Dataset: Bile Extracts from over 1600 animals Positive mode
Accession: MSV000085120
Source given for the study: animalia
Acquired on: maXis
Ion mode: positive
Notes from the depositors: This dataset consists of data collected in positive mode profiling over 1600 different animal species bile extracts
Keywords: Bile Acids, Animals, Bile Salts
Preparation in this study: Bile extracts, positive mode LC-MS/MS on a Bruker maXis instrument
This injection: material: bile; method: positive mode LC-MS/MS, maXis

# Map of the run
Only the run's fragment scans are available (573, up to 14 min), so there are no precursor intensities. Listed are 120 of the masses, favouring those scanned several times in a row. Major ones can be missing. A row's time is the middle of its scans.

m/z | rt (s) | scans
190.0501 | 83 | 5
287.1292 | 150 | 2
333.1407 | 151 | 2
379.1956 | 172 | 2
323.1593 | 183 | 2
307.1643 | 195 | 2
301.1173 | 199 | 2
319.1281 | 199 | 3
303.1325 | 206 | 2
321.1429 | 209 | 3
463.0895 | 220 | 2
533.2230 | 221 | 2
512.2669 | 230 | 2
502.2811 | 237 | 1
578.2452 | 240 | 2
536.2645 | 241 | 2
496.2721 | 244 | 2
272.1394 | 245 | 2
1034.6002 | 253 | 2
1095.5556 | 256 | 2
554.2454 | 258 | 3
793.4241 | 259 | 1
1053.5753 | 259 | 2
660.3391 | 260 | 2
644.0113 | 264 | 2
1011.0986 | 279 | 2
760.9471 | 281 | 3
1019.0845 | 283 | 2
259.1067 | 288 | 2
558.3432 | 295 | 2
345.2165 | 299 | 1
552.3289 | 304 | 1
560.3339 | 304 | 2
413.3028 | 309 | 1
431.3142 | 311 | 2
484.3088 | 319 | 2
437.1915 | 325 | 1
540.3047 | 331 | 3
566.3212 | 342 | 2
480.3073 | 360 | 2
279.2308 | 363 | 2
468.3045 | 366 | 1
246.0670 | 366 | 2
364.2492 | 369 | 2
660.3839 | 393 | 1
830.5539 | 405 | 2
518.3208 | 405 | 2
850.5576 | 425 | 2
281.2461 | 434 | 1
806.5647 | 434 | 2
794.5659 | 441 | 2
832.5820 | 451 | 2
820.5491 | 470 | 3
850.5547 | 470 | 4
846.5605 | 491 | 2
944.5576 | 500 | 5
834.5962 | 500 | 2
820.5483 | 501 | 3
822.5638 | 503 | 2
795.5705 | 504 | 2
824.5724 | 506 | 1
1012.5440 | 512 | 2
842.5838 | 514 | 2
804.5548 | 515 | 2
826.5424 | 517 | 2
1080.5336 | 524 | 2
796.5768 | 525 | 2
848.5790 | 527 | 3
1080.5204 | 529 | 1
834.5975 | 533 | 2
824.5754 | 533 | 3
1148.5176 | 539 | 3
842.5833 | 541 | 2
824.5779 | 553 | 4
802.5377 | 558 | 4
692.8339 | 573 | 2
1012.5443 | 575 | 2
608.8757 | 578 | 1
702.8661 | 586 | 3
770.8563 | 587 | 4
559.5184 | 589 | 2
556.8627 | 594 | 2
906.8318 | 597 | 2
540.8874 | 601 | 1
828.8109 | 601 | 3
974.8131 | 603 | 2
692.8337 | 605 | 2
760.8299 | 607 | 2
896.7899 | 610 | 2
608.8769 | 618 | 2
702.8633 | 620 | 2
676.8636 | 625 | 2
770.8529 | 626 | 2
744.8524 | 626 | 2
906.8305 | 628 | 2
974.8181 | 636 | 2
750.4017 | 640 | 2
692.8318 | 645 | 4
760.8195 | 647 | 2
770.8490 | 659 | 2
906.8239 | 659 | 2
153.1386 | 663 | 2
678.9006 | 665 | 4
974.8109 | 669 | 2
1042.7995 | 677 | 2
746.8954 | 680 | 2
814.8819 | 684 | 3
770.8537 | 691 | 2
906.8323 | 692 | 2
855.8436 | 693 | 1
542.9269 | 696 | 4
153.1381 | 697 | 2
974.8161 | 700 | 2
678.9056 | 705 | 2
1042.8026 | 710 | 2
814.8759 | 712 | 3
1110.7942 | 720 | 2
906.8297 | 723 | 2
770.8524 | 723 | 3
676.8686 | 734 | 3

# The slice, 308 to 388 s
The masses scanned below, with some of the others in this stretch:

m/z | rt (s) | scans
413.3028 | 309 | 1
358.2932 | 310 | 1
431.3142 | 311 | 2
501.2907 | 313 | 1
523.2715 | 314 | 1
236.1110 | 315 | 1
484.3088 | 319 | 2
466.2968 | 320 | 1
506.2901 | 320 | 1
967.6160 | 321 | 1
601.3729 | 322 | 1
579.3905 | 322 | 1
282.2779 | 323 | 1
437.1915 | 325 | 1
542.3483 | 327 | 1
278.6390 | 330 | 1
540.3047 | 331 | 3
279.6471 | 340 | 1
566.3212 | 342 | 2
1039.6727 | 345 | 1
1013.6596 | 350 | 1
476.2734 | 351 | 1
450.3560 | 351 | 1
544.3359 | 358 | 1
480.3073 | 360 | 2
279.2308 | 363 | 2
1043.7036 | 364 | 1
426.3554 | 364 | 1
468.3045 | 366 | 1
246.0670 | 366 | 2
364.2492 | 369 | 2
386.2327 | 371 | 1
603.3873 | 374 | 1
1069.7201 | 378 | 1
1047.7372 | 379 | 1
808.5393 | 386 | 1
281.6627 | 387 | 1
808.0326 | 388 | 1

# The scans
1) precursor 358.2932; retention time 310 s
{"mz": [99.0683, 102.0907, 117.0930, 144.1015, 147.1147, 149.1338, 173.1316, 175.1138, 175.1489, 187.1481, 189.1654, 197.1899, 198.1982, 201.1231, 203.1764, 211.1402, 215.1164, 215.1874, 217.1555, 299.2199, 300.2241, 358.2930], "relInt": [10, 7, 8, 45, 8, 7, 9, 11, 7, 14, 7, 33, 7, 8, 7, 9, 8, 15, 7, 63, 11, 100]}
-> Tentative composition C20H40NO4+. (p = 0.60).
Peak assignments: 358.2930 precursor; 299.2199 C17H31O4+; 197.1899 C13H25O+; 187.1481 C14H19+; 175.1489 C13H19+; 173.1316 C13H17+; 144.1015 C7H14NO2+; 102.0907 C5H12NO+

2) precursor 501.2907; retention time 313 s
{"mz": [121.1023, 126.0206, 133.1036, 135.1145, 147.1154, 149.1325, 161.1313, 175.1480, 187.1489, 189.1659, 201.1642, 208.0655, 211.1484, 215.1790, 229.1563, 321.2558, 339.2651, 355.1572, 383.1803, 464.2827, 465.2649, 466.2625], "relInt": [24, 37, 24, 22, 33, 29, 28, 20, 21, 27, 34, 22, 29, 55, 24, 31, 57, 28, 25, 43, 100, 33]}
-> Tentative composition C26H45O7S+. A better scan would help confirm this. (p = 0.75).
Peak assignments: 465.2649 C26H41O5S+; 355.1572 C18H27O5S+; 339.2651 C24H35O+; 321.2558 C24H33+; 229.1563 C16H21O+; 215.1790 C16H23+; 211.1484 C16H19+; 201.1642 C15H21+; 189.1659 C11H25S+; 187.1489 C14H19+; 175.1480 C13H19+; 161.1313 C12H17+; 149.1325 C11H17+; 147.1154 C11H15+; 133.1036 C7H17S+; 121.1023 C9H13+

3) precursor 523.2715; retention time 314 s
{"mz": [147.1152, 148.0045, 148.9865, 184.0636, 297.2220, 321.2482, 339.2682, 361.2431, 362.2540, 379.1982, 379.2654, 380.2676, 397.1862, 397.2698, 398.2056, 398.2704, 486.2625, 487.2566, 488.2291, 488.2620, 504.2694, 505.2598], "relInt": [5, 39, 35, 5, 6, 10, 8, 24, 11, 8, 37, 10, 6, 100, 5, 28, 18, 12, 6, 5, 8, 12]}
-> Tentative composition C26H44NaO7S+. This ion alone may not settle the call. (p = 0.61).
Peak assignments: 505.2598 C26H42NaO6S+; 361.2431 C19H37O4S+; 321.2482 C17H37O3S+; 148.9865 C2H6NaO4S+

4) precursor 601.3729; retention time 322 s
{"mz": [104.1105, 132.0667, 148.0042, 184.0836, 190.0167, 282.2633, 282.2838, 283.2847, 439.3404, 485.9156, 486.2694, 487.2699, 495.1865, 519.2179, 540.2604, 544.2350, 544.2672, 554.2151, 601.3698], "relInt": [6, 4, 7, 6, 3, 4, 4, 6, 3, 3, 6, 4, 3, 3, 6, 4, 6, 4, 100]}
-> Tentative composition C33H54NaO8+. This ion alone may not settle the call.

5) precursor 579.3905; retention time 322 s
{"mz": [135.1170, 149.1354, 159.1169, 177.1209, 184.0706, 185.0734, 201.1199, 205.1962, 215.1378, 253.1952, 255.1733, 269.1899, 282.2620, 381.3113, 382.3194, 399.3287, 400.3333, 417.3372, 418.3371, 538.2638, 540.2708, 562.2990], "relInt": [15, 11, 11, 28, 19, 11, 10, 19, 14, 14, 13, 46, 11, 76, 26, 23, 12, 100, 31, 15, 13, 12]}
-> Tentative composition C33H55O8+. (p = 0.56).
Peak assignments: 417.3372 C27H45O3+; 399.3287 C27H43O2+; 381.3113 C27H41O+; 269.1899 C19H25O+; 255.1733 C18H23O+; 253.1952 C19H25+; 205.1962 C15H25+; 159.1169 C12H15+; 135.1170 C10H15+

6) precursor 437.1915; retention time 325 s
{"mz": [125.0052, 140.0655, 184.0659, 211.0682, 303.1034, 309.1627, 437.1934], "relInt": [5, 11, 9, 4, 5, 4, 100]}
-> Tentative composition C24H30NaO6+. A better scan would help confirm this.

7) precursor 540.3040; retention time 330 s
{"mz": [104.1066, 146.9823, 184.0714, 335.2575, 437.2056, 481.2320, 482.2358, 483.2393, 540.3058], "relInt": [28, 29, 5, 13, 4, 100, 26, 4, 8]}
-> Likely formula C26H48NO7P ([M+Na]+, ion C26H48NNaO7P+). (p = 0.95). Likely class: Glycerophospholipids.
Peak assignments: 540.3058 precursor; 481.2320 C23H39NaO7P+; 437.2056 C21H35NaO6P+; 104.1066 C5H14NO+

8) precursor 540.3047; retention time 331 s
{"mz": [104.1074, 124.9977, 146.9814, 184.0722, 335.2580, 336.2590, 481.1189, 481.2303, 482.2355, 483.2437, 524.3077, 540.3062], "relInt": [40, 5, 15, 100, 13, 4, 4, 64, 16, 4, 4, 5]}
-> Tentative composition C26H48NNaO7P+. (p = 0.63).
Peak assignments: 540.3062 precursor; 483.2437 C23H41NaO7P+; 481.2303 C23H39NaO7P+; 146.9814 C2H5NaO4P+; 104.1074 C5H14NO+

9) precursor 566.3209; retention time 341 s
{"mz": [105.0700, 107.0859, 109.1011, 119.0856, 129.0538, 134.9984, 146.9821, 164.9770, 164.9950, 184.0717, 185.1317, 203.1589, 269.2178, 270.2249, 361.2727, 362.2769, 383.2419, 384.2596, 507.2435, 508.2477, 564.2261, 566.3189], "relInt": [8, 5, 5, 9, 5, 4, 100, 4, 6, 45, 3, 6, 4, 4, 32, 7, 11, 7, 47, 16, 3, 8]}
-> Likely formula C28H50NO7P ([M+Na]+, ion C28H50NNaO7P+). (p = 0.92). Likely class: Glycerophospholipids.
Peak assignments: 566.3189 precursor; 507.2435 C25H41NaO7P+; 384.2596 C19H40NNaO3P+; 129.0538 C6H9O3+; 119.0856 C9H11+; 109.1011 C8H13+; 107.0859 C8H11+; 105.0700 C8H9+

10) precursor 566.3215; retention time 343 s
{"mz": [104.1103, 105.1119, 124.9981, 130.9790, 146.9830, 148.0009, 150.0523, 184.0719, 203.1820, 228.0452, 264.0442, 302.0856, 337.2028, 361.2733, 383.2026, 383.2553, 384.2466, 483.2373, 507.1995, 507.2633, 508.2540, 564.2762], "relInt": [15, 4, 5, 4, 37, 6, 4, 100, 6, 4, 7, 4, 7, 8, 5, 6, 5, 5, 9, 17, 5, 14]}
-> The ion is C28H50NNaO7P+. (p = 0.95) Likely class: Glycerophospholipids. A better scan would help confirm this.

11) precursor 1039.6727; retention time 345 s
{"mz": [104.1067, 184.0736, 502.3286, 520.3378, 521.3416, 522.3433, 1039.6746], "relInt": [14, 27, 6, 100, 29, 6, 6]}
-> Tentative composition C52H101N2O14P2+. Much of the strong signal is not assigned to this ion.

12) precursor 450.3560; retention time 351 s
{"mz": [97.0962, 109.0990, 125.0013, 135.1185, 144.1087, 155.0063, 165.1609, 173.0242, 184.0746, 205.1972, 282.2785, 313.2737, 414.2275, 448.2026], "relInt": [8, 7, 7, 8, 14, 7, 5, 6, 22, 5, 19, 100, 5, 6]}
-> Tentative composition C27H48NO4+. (p = 0.56).
Peak assignments: 313.2737 C19H37O3+; 282.2785 C18H36NO+

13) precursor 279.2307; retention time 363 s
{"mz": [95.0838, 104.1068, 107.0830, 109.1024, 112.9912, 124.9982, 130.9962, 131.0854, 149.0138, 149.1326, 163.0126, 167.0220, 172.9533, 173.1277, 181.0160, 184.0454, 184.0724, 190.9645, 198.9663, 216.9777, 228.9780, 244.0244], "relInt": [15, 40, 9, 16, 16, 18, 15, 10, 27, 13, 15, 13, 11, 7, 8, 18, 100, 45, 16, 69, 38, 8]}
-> By mass alone: 149.1326 C11H17+, 109.1024 C8H13+.

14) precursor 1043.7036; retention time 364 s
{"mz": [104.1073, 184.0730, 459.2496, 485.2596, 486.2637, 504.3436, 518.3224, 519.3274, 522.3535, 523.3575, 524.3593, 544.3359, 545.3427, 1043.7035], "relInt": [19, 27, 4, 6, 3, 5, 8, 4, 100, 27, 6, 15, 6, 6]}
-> The ion is C52H105N2O14P2+. Much of the strong signal is not assigned to this ion.

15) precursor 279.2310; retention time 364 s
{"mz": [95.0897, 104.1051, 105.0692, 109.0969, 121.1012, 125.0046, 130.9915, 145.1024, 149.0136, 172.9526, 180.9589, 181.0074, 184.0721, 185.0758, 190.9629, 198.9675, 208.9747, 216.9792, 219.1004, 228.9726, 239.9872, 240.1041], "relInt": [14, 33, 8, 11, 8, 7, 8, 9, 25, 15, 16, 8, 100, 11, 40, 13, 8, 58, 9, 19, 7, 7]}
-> By mass alone: 121.1012 C9H13+.

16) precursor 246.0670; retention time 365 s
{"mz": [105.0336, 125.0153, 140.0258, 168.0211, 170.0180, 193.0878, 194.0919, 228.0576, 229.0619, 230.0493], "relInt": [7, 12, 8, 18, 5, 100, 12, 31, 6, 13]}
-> [M+H]+ of C14H12ClNO, probably [5-chloro-2-(methylamino)phenyl]-phenylmethanone, CNc1ccc(Cl)cc1C(=O)c1ccccc1. (p = 0.72).
Structure candidates for C14H12ClNO [M+H]+, most likely first: [5-chloro-2-(methylamino)phenyl]-phenylmethanone, CNc1ccc(Cl)cc1C(=O)c1ccccc1 (0.72); other (0.28)
Peak assignments: 228.0576 C14H11ClN+; 168.0211 C8H7ClNO+ (piece *C(=O)c1cc(Cl)ccc1NC); 140.0258 C7H7ClN+ (piece *c1cc(Cl)ccc1NC); 125.0153 C7H6Cl+ chlorobenzyl; 105.0336 C7H5O+ benzoyl

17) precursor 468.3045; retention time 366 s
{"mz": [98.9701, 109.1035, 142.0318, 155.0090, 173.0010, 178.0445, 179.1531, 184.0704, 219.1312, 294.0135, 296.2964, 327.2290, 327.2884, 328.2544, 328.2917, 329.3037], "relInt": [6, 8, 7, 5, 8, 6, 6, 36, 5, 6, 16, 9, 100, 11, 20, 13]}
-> Tentative composition C22H47NO7P+. (p = 0.85). Likely class: Glycerophospholipids.
Peak assignments: 329.3037 C20H41O3+; 327.2884 C20H39O3+; 327.2290 C15H36O5P+; 296.2964 C19H38NO+; 173.0010 C6H6O4P+; 155.0090 C3H8O5P+

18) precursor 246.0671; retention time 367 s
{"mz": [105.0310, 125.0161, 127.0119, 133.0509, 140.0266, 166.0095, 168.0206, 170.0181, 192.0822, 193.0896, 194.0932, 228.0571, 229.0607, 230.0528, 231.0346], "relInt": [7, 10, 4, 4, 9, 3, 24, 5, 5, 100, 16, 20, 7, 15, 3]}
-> [M+H]+ of C14H12ClNO, probably [5-chloro-2-(methylamino)phenyl]-phenylmethanone, CNc1ccc(Cl)cc1C(=O)c1ccccc1. (p = 0.71).
Structure candidates for C14H12ClNO [M+H]+, most likely first: [5-chloro-2-(methylamino)phenyl]-phenylmethanone, CNc1ccc(Cl)cc1C(=O)c1ccccc1 (0.71); other (0.29)
Peak assignments: 228.0571 C14H11ClN+; 192.0822 C14H10N+; 168.0206 C8H7ClNO+ (piece *C(=O)c1cc(Cl)ccc1NC); 140.0266 C7H7ClN+ (piece *c1cc(Cl)ccc1NC); 125.0161 C7H6Cl+ chlorobenzyl

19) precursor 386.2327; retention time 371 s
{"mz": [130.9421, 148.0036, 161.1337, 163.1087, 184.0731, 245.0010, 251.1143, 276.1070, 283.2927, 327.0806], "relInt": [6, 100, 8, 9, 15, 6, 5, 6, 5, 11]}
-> [M+Na]+ of C18H37NO4S; probably Tau-C16:0, CCCCCCCCCCCCCCCC(=O)NCCS(=O)(=O)O or a near isomer. (p = 0.72).
Structure candidates for C18H37NO4S [M+Na]+, most likely first: Tau-C16:0, CCCCCCCCCCCCCCCC(=O)NCCS(=O)(=O)O (0.48); other (0.52)
Peak assignments: 163.1087 C9H16NaO+; 130.9421 CNaO4S+

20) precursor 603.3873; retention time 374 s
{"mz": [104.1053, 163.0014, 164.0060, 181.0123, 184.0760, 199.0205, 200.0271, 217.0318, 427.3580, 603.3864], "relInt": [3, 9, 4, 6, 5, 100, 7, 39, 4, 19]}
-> Likely formula C33H56O8 ([M+Na]+, ion C33H56NaO8+). (p = 0.89). Likely class: Steroids and steroid derivatives.
Peak assignments: 603.3864 precursor; 199.0205 C6H8NaO6+; 181.0123 C8H5O5+

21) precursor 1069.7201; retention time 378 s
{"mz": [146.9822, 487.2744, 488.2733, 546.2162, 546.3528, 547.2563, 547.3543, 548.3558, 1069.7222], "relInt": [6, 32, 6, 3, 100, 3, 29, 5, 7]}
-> The ion is C52H108N2NaO14P2+. Much of the strong signal is not assigned to this ion.

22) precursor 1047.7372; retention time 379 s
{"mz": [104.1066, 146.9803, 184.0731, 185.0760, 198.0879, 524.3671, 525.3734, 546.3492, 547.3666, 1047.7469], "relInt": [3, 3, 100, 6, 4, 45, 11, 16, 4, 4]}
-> Tentative composition C52H109N2O14P2+. (p = 0.80) Likely class: Glycerophospholipids.

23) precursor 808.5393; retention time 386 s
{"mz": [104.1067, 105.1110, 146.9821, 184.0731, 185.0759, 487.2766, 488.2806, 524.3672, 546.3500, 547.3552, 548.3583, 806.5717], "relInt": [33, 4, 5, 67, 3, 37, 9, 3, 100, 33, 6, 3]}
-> Tentative composition C45H79NO9P+. A better scan would help confirm this. (p = 0.60).
Peak assignments: 546.3500 C28H53NO7P+; 146.9821 C4H4O4P+; 104.1067 C5H14NO+

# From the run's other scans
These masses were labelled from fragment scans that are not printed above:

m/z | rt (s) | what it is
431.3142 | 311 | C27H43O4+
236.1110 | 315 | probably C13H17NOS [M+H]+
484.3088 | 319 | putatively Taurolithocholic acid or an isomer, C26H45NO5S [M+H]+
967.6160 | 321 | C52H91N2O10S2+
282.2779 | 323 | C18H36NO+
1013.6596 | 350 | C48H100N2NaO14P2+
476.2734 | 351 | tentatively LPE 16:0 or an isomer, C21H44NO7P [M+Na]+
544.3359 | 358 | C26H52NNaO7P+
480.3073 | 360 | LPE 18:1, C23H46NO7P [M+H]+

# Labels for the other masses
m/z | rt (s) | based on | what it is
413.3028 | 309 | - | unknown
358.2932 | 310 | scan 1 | tentatively C20H40NO4+
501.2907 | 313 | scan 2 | tentatively C26H45O7S+
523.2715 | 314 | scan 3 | tentatively C26H44NaO7S+
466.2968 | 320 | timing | probably [M+H-H2O]+ of the molecule that gives 484.3088 (putatively Taurolithocholic acid or an isomer)
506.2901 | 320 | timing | probably [M+Na]+ of the molecule that gives 484.3088 (putatively Taurolithocholic acid or an isomer)
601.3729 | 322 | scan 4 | tentatively C33H54NaO8+
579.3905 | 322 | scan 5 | tentatively C33H55O8+
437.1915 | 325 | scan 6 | tentatively C24H30NaO6+
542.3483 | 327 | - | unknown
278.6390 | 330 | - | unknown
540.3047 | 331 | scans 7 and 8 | probably C26H48NO7P [M+Na]+
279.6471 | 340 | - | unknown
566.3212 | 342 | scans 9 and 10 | probably C28H50NO7P [M+Na]+
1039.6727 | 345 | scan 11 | tentatively C52H101N2O14P2+ (the spectrum may be mixed)
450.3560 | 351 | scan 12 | tentatively C27H48NO4+
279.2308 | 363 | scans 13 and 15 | unknown
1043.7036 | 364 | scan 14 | probably C52H105N2O14P2+ (the spectrum may be mixed)
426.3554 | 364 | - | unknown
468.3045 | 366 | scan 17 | tentatively C22H47NO7P+
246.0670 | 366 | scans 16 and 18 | likely [5-chloro-2-(methylamino)phenyl]-phenylmethanone, C14H12ClNO [M+H]+
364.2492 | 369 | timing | probably [M+H]+ of the molecule that gives 386.2327 (likely Tau-C16:0 or an isomer)
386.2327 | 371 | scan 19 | likely Tau-C16:0 or an isomer, C18H37NO4S [M+Na]+
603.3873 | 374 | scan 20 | probably C33H56O8 [M+Na]+
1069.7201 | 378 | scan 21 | probably C52H108N2NaO14P2+ (the spectrum may be mixed)
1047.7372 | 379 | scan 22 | tentatively C52H109N2O14P2+
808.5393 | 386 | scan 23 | tentatively C45H79NO9P+
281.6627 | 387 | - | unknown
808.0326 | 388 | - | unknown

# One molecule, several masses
- At 319 s, 3 masses probably come from one molecule, putatively Taurolithocholic acid or an isomer (C26H45NO5S): 484.3088 [M+H]+, 506.2901 [M+Na]+ and 466.2968 [M+H-H2O]+.
- At 371 s, 2 masses probably come from one molecule, likely Tau-C16:0 or an isomer (C18H37NO4S): 386.2327 [M+Na]+ and 364.2492 [M+H]+.